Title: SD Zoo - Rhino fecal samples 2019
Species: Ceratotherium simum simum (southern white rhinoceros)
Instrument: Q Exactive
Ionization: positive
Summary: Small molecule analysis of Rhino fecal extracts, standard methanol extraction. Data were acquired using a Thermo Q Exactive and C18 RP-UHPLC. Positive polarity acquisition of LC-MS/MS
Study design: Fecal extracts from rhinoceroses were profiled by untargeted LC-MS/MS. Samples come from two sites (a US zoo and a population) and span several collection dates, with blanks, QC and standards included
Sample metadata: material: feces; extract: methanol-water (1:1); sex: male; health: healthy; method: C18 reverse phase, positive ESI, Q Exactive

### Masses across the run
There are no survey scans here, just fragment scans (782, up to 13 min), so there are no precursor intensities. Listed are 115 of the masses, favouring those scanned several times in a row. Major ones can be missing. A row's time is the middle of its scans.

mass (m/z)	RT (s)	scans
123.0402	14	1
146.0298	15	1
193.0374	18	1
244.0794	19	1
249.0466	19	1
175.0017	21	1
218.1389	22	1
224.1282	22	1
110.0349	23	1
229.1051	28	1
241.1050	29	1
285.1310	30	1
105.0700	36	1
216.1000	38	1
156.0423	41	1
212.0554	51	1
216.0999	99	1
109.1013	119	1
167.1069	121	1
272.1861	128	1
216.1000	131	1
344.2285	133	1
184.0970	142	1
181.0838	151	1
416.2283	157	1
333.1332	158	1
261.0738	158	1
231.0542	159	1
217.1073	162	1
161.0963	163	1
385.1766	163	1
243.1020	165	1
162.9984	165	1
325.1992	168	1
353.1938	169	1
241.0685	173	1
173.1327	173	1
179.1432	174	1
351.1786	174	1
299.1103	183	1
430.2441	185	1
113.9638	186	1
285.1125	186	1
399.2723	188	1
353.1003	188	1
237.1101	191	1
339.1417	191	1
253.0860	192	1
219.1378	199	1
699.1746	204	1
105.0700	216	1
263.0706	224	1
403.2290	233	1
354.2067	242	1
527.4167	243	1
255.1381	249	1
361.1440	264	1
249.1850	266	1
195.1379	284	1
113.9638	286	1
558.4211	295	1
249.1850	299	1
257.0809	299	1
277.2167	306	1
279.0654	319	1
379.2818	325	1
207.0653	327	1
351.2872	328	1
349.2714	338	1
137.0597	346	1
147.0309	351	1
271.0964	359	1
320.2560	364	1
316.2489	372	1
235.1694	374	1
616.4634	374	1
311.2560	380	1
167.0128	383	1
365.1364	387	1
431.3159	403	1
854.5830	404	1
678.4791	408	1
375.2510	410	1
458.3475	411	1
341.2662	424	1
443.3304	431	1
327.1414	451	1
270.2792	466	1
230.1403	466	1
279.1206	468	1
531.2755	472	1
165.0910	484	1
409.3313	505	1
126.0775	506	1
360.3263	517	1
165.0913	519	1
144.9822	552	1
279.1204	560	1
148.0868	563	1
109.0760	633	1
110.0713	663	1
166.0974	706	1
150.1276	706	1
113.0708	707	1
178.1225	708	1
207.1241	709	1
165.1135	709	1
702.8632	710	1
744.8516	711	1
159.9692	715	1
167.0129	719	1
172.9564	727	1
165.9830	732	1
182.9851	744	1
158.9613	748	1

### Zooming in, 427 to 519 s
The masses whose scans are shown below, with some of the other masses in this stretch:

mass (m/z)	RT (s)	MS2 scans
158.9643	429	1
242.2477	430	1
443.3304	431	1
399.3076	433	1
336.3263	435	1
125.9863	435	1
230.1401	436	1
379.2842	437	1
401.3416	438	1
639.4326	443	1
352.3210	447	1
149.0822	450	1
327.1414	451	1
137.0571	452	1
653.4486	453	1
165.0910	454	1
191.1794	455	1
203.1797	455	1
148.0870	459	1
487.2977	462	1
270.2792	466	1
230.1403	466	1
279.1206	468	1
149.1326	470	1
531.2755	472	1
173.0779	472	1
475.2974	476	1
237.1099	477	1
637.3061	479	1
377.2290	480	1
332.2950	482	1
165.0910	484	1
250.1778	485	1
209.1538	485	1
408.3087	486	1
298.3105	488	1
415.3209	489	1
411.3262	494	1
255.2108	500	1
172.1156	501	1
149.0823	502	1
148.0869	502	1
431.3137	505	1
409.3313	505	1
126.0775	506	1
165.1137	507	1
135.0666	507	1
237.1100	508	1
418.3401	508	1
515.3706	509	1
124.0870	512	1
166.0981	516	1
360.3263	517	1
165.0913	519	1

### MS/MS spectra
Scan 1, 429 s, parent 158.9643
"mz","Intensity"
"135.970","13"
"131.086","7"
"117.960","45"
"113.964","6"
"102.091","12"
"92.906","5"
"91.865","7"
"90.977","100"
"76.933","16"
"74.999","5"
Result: Likely salt cluster ion.

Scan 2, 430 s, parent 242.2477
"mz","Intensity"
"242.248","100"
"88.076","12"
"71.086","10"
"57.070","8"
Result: Likely formula C15H31NO ([M+H]+, ion C15H32NO+).
Peak formulas, by exact mass:
- 242.248: C15H32NO+ precursor
- 88.076: C4H10NO+ (C11H22 lost)
- 71.086: C5H11+ (C10H21NO lost)
- 57.070: C4H9+ (C11H23NO lost)

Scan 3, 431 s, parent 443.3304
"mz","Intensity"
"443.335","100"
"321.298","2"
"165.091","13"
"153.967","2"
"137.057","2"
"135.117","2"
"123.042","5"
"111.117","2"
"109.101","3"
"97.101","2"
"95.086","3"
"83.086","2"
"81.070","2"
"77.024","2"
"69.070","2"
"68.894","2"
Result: Low-mass fragments fit 165.091 C10H13O2+, 135.117 C10H15+, 111.117 C8H15+, 109.101 C8H13+, 97.101 C7H13+, 95.086 C7H11+, 83.086 C6H11+, 81.070 C6H9+, 69.070 C5H9+. Formula: undetermined. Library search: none.

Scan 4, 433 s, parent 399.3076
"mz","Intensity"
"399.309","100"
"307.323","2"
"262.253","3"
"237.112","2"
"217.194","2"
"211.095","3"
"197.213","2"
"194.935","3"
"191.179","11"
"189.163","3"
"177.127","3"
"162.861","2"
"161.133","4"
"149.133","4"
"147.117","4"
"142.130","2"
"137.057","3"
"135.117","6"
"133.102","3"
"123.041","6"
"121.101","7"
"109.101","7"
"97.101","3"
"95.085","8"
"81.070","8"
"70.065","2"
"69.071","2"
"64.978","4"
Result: Low-mass fragments fit 161.133 C12H17+, 149.133 C11H17+, 147.117 C11H15+, 135.117 C10H15+, 133.102 C10H13+, 121.101 C9H13+, 109.101 C8H13+, 97.101 C7H13+, 95.085 C7H11+, 81.070 C6H9+, 70.065 C4H8N+. Possible markers: 70.065 (proline immonium). Formula: undetermined. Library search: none.

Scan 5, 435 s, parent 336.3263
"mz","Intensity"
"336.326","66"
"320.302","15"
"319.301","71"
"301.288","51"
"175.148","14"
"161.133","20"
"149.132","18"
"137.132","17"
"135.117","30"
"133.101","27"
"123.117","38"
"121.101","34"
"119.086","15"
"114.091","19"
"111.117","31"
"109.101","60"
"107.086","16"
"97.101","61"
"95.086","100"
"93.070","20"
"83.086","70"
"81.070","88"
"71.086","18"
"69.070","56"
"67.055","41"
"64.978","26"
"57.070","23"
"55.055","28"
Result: Likely formula C22H41NO ([M+H]+, ion C22H42NO+).
Peak formulas, by exact mass:
- 336.326: C22H42NO+ precursor
- 319.301: C22H39O+ (NH3 lost)
- 301.288: C22H37+ (H2O + NH3 lost)
- 175.148: C13H19+
- 161.133: C12H17+
- 149.132: C11H17+ (C11H25NO lost)
- 137.132: C10H17+ (C12H25NO lost)
- 135.117: C10H15+
- 133.101: C10H13+
- 123.117: C9H15+
- 121.101: C9H13+
- 119.086: C9H11+
- 114.091: C6H12NO+
- 111.117: C8H15+
- 109.101: C8H13+
- 107.086: C8H11+
- 97.101: C7H13+
- 95.086: C7H11+
- 93.070: C7H9+
- 83.086: C6H11+
- 81.070: C6H9+
- 71.086: C5H11+
- 69.070: C5H9+
- 67.055: C5H7+
- 57.070: C4H9+
- 55.055: C4H7+

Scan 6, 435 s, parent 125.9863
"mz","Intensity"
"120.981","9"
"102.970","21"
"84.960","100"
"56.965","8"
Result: Likely calcium adduct ion: CaC3H4NO2+.

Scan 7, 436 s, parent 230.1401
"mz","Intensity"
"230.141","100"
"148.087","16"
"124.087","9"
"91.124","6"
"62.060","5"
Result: Tentative composition C12H16N5+.
Peak formulas, by exact mass:
- 230.141: C12H16N5+ precursor
- 148.087: C8H10N3+ (C4H6N2 lost)
- 124.087: C6H10N3+ (C6H6N2 lost)

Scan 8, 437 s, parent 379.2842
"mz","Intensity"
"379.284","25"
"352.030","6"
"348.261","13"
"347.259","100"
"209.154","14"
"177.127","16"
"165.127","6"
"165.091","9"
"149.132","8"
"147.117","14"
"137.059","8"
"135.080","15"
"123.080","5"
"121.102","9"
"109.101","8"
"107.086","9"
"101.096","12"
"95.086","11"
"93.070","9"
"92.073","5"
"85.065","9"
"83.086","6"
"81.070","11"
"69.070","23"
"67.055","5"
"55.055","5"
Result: Ion formula C23H39O4+; adduct and structure open.
Peak formulas, by exact mass:
- 379.284: C23H39O4+ precursor
- 347.259: C22H35O3+ (CH4O lost)
- 209.154: C13H21O2+ (C10H18O2 lost)
- 177.127: C12H17O+
- 165.127: C11H17O+
- 165.091: C10H13O2+
- 149.132: C11H17+
- 147.117: C11H15+
- 137.059: C8H9O2+
- 135.080: C9H11O+
- 123.080: C8H11O+
- 121.102: C9H13+
- 109.101: C8H13+
- 107.086: C8H11+
- 101.096: C6H13O+
- 95.086: C7H11+
- 93.070: C7H9+
- 85.065: C5H9O+
- 83.086: C6H11+
- 81.070: C6H9+
- 69.070: C5H9+
- 67.055: C5H7+
- 55.055: C4H7+

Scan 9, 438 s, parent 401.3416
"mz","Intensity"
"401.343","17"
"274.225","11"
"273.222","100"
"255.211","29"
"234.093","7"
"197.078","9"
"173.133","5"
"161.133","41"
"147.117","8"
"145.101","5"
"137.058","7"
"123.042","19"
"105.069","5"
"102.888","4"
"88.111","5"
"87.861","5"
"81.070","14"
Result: Likely formula C27H44O2 ([M+H]+, ion C27H45O2+). Class: Steroids and steroid derivatives.
Structure candidates for C27H44O2 [M+H]+, most likely first:
- C=C(C)CCC1OC2CC3C4CCC5CC(O)CCC5(C)C4CCC3(C)C2C1C (16%)
- CC(CO)CCC1OC2CC3C4CC=C5CCCCC5(C)C4CCC3(C)C2C1C (8%)
- something else (76%)
Peak formulas, by exact mass:
- 401.343: C27H45O2+ precursor
- 273.222: C19H29O+ (C8H16O lost)
- 255.211: C19H27+ (C8H18O2 lost)
- 173.133: C13H17+
- 161.133: C12H17+
- 147.117: C11H15+
- 145.101: C11H13+
- 105.069: C8H9+
- 81.070: C6H9+

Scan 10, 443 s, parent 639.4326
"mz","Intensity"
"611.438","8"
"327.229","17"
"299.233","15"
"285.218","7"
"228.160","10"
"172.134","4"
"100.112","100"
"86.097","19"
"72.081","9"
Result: Likely formula C33H58N4O8 ([M+H]+, ion C33H59N4O8+). Class: Peptidomimetics.
Peak formulas, by exact mass:
- 611.438: C32H59N4O7+ (CO lost)
- 327.229: C17H31N2O4+
- 299.233: C16H31N2O3+
- 285.218: C15H29N2O3+
- 228.160: C12H22NO3+
- 172.134: C9H18NO2+
- 100.112: C6H14N+
- 86.097: C5H12N+
- 72.081: C4H10N+

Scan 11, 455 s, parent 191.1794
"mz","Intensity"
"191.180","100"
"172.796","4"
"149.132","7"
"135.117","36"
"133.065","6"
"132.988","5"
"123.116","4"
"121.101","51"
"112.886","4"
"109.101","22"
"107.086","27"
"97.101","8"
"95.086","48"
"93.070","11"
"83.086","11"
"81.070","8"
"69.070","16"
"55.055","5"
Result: Ion formula C14H23+; adduct and structure open.
Peak formulas, by exact mass:
- 191.180: C14H23+ precursor
- 149.132: C11H17+ (C3H6 lost)
- 135.117: C10H15+ (C4H8 lost)
- 123.116: C9H15+ (C5H8 lost)
- 121.101: C9H13+ (C5H10 lost)
- 109.101: C8H13+ (C6H10 lost)
- 107.086: C8H11+ (C6H12 lost)
- 97.101: C7H13+ (C7H10 lost)
- 95.086: C7H11+ (C7H12 lost)
- 93.070: C7H9+ (C7H14 lost)
- 83.086: C6H11+ (C8H12 lost)
- 81.070: C6H9+ (C8H14 lost)
- 69.070: C5H9+ (C9H14 lost)
- 55.055: C4H7+ (C10H16 lost)

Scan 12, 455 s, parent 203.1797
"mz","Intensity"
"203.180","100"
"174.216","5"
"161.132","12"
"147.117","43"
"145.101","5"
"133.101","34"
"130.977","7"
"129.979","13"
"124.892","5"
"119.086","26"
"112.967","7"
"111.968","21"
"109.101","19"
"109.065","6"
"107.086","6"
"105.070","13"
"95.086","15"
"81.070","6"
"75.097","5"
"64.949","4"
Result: Ion formula C15H23+; adduct and structure open.
Peak formulas, by exact mass:
- 203.180: C15H23+ precursor
- 161.132: C12H17+ (C3H6 lost)
- 147.117: C11H15+ (C4H8 lost)
- 145.101: C11H13+ (C4H10 lost)
- 133.101: C10H13+ (C5H10 lost)
- 119.086: C9H11+ (C6H12 lost)
- 109.101: C8H13+ (C7H10 lost)
- 107.086: C8H11+ (C7H12 lost)
- 105.070: C8H9+ (C7H14 lost)
- 95.086: C7H11+ (C8H12 lost)
- 81.070: C6H9+ (C9H14 lost)

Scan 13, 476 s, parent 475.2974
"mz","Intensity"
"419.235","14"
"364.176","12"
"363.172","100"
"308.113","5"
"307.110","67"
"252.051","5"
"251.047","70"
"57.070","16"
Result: Likely formula C28H43O4P ([M+H]+, ion C28H44O4P+).
Peak formulas, by exact mass:
- 419.235: C24H36O4P+ (C4H8 lost)
- 363.172: C20H28O4P+ (C8H16 lost)
- 307.110: C16H20O4P+ (C12H24 lost)
- 251.047: C12H12O4P+
- 57.070: C4H9+

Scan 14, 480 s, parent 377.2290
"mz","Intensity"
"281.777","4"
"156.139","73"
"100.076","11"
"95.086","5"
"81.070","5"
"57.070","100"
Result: Low-mass fragments fit 156.139 C9H18NO+, 100.076 C5H10NO+, 95.086 C7H11+. Formula: undetermined. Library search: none.

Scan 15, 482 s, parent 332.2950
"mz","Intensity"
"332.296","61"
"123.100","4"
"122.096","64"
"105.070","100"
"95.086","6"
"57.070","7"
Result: Likely formula C22H37NO ([M+H]+, ion C22H38NO+). Class: Fatty Acyls.
Peak formulas, by exact mass:
- 332.296: C22H38NO+ precursor
- 122.096: C8H12N+
- 105.070: C8H9+
- 95.086: C7H11+
- 57.070: C4H9+

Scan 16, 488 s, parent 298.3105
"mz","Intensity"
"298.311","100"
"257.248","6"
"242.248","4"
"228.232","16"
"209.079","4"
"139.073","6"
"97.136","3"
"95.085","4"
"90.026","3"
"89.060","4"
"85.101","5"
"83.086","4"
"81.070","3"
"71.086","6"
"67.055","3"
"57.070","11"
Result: Ion formula C19H40NO+; adduct and structure open.
Peak formulas, by exact mass:
- 298.311: C19H40NO+ precursor
- 242.248: C15H32NO+ (C4H8 lost)
- 228.232: C14H30NO+ (C5H10 lost)
- 95.085: C7H11+
- 85.101: C6H13+
- 83.086: C6H11+
- 81.070: C6H9+
- 71.086: C5H11+
- 67.055: C5H7+
- 57.070: C4H9+

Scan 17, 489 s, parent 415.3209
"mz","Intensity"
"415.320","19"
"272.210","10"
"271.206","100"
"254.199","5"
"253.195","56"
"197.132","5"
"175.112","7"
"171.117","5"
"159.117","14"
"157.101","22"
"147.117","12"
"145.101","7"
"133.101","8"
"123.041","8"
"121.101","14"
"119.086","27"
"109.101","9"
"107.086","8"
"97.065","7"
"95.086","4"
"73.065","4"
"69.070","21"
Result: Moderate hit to diosgenin, CC1CCC2(OC1)OC1CC3C4CC=C5CC(O)CCC5(C)C4CCC3(C)C1C2C; C27H42O3 as [M+H]+. The formula is firmer than the structure.
Peak formulas, by exact mass:
- 415.320: C27H43O3+ precursor
- 271.206: C19H27O+ (C8H16O2 lost)
- 253.195: C19H25+ (C8H18O3 lost)
- 197.132: C15H17+
- 175.112: C12H15O+
- 171.117: C13H15+
- 159.117: C12H15+
- 157.101: C12H13+
- 147.117: C11H15+
- 145.101: C11H13+
- 133.101: C10H13+
- 121.101: C9H13+
- 119.086: C9H11+
- 109.101: C8H13+
- 107.086: C8H11+
- 95.086: C7H11+
- 73.065: C4H9O+

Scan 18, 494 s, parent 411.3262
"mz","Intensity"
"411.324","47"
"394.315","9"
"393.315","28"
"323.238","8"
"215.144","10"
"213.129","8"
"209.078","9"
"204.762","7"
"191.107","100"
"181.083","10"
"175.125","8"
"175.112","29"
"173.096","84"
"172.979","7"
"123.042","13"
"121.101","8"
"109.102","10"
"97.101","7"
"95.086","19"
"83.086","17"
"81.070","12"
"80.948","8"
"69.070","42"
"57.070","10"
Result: Ion formula C28H43O2+; adduct and structure open. Class: Steroids and steroid derivatives.
Peak formulas, by exact mass:
- 411.324: C28H43O2+ precursor
- 393.315: C28H41O+ (H2O lost)
- 323.238: C23H31O+ (C5H12O lost)
- 215.144: C15H19O+ (C13H24O lost)
- 191.107: C12H15O2+
- 175.112: C12H15O+
- 173.096: C12H13O+
- 121.101: C9H13+
- 109.102: C8H13+
- 97.101: C7H13+
- 95.086: C7H11+
- 83.086: C6H11+
- 81.070: C6H9+
- 69.070: C5H9+
- 57.070: C4H9+

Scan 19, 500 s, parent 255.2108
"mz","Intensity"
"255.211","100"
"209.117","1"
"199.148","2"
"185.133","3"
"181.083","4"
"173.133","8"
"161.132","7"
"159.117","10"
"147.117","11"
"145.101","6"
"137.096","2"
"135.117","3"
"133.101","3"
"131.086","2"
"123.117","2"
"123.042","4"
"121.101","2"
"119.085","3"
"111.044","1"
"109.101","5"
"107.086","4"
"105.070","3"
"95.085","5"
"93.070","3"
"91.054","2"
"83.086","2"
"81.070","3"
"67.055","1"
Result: Ion formula C19H27+; adduct and structure open. Class: Steroids and steroid derivatives.
Structure candidates for C19H30O2 [M+H-2H2O]+, most likely first:
- CC12C=CCC1C1C(O)CC3CC(O)CCC3(C)C1CC2 (10%)
- something else (90%)
Peak formulas, by exact mass:
- 255.211: C19H27+ precursor
- 199.148: C15H19+ (C4H8 lost)
- 185.133: C14H17+ (C5H10 lost)
- 173.133: C13H17+ (C6H10 lost)
- 161.132: C12H17+ (C7H10 lost)
- 159.117: C12H15+ (C7H12 lost)
- 147.117: C11H15+ (C8H12 lost)
- 145.101: C11H13+ (C8H14 lost)
- 135.117: C10H15+ (C9H12 lost)
- 133.101: C10H13+ (C9H14 lost)
- 131.086: C10H11+ (C9H16 lost)
- 123.117: C9H15+ (C10H12 lost)
- 121.101: C9H13+ (C10H14 lost)
- 119.085: C9H11+ (C10H16 lost)
- 109.101: C8H13+ (C11H14 lost)
- 107.086: C8H11+ (C11H16 lost)
- 105.070: C8H9+ (C11H18 lost)
- 95.085: C7H11+ (C12H16 lost)
- 93.070: C7H9+ (C12H18 lost)
- 91.054: C7H7+ (C12H20 lost)
- 83.086: C6H11+ (C13H16 lost)
- 81.070: C6H9+ (C13H18 lost)
- 67.055: C5H7+ (C14H20 lost)

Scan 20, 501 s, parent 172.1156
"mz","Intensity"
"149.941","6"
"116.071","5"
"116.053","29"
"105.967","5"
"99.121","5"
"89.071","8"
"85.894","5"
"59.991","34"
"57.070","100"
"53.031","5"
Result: Likely formula C9H17NS ([M+H]+, ion C9H18NS+).
Structure candidates for C9H17NS [M+H]+, most likely first:
- 2-isothiocyanato-2,4,4-trimethylpentane, CC(C)(C)CC(C)(C)N=C=S (11%)
- CC(C)CCCCCN=C=S (in silico) (5%)
- 1-isothiocyanato-2,4,4-trimethylpentane, CC(CN=C=S)CC(C)(C)C (5%)
- something else (79%)
Peak formulas, by exact mass:
- 116.053: C5H10NS+ (C4H8 lost)
- 59.991: CH2NS+ (C8H16 lost)
- 57.070: C4H9+ (C5H9NS lost)

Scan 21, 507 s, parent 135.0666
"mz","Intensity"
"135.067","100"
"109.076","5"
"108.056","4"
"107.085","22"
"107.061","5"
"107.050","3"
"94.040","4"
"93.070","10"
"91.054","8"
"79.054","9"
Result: Tentative composition C6H7N4+.

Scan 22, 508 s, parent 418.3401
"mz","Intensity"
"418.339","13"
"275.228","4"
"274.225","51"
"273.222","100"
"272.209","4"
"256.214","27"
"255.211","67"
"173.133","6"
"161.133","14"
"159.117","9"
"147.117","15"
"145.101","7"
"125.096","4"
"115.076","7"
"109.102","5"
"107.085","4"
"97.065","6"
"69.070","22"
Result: Tentatively Tigogenin, CC1CCC2(OC1)OC1CC3C4CCC5CC(O)CCC5(C)C4CCC3(C)C1C2C (C27H44O3, [M+H]+). The selected precursor is its M+1 isotope peak.

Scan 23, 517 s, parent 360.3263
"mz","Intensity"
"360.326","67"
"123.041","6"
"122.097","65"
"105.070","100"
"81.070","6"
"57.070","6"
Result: Likely formula C24H41NO ([M+H]+, ion C24H42NO+). Class: Fatty Acyls.
Peak formulas, by exact mass:
- 360.326: C24H42NO+ precursor
- 122.097: C8H12N+
- 105.070: C8H9+
- 81.070: C6H9+
- 57.070: C4H9+

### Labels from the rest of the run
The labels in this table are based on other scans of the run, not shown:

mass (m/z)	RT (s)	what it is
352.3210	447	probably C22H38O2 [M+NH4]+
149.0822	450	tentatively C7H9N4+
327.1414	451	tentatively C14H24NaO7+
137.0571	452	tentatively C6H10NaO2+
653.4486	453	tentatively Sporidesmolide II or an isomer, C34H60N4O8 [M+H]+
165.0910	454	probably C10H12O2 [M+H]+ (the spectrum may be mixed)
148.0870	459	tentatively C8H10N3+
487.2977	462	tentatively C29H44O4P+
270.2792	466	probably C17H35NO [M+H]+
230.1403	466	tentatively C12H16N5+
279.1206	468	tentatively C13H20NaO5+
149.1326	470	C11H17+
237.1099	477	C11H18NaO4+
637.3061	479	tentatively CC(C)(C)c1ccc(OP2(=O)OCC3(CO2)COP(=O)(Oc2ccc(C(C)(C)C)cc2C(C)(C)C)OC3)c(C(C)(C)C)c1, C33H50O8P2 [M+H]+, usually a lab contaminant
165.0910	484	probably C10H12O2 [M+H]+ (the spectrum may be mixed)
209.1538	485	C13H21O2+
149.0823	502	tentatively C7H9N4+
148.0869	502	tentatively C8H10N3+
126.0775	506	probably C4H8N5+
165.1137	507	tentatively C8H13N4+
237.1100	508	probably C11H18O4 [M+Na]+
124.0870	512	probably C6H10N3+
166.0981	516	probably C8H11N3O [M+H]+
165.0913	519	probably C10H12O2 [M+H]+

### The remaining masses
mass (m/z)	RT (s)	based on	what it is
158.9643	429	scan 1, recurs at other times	probably a salt cluster ion (perhaps background, or a peak's tail)
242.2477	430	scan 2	probably C15H31NO [M+H]+
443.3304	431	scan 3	unknown
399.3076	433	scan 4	unknown
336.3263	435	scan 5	probably C22H41NO [M+H]+
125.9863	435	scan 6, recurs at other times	probably a calcium adduct ion (perhaps background, or a peak's tail)
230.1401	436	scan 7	tentatively C12H16N5+
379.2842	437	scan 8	C23H39O4+
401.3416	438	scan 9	probably C27H44O2 [M+H]+
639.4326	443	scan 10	probably C33H58N4O8 [M+H]+
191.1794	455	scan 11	C14H23+
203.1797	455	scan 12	C15H23+
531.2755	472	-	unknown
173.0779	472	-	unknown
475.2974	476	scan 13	probably C28H43O4P [M+H]+
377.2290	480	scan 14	unknown
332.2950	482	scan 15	probably C22H37NO [M+H]+
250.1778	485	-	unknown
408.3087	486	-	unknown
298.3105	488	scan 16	C19H40NO+
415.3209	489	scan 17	tentatively diosgenin or an isomer, C27H42O3 [M+H]+
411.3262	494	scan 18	C28H43O2+
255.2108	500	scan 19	C19H27+
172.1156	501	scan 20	probably C9H17NS [M+H]+
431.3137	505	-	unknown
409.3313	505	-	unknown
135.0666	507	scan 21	tentatively C6H7N4+
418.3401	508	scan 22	perhaps an isotope peak of C27H45O3+
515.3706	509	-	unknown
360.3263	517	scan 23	probably C24H41NO [M+H]+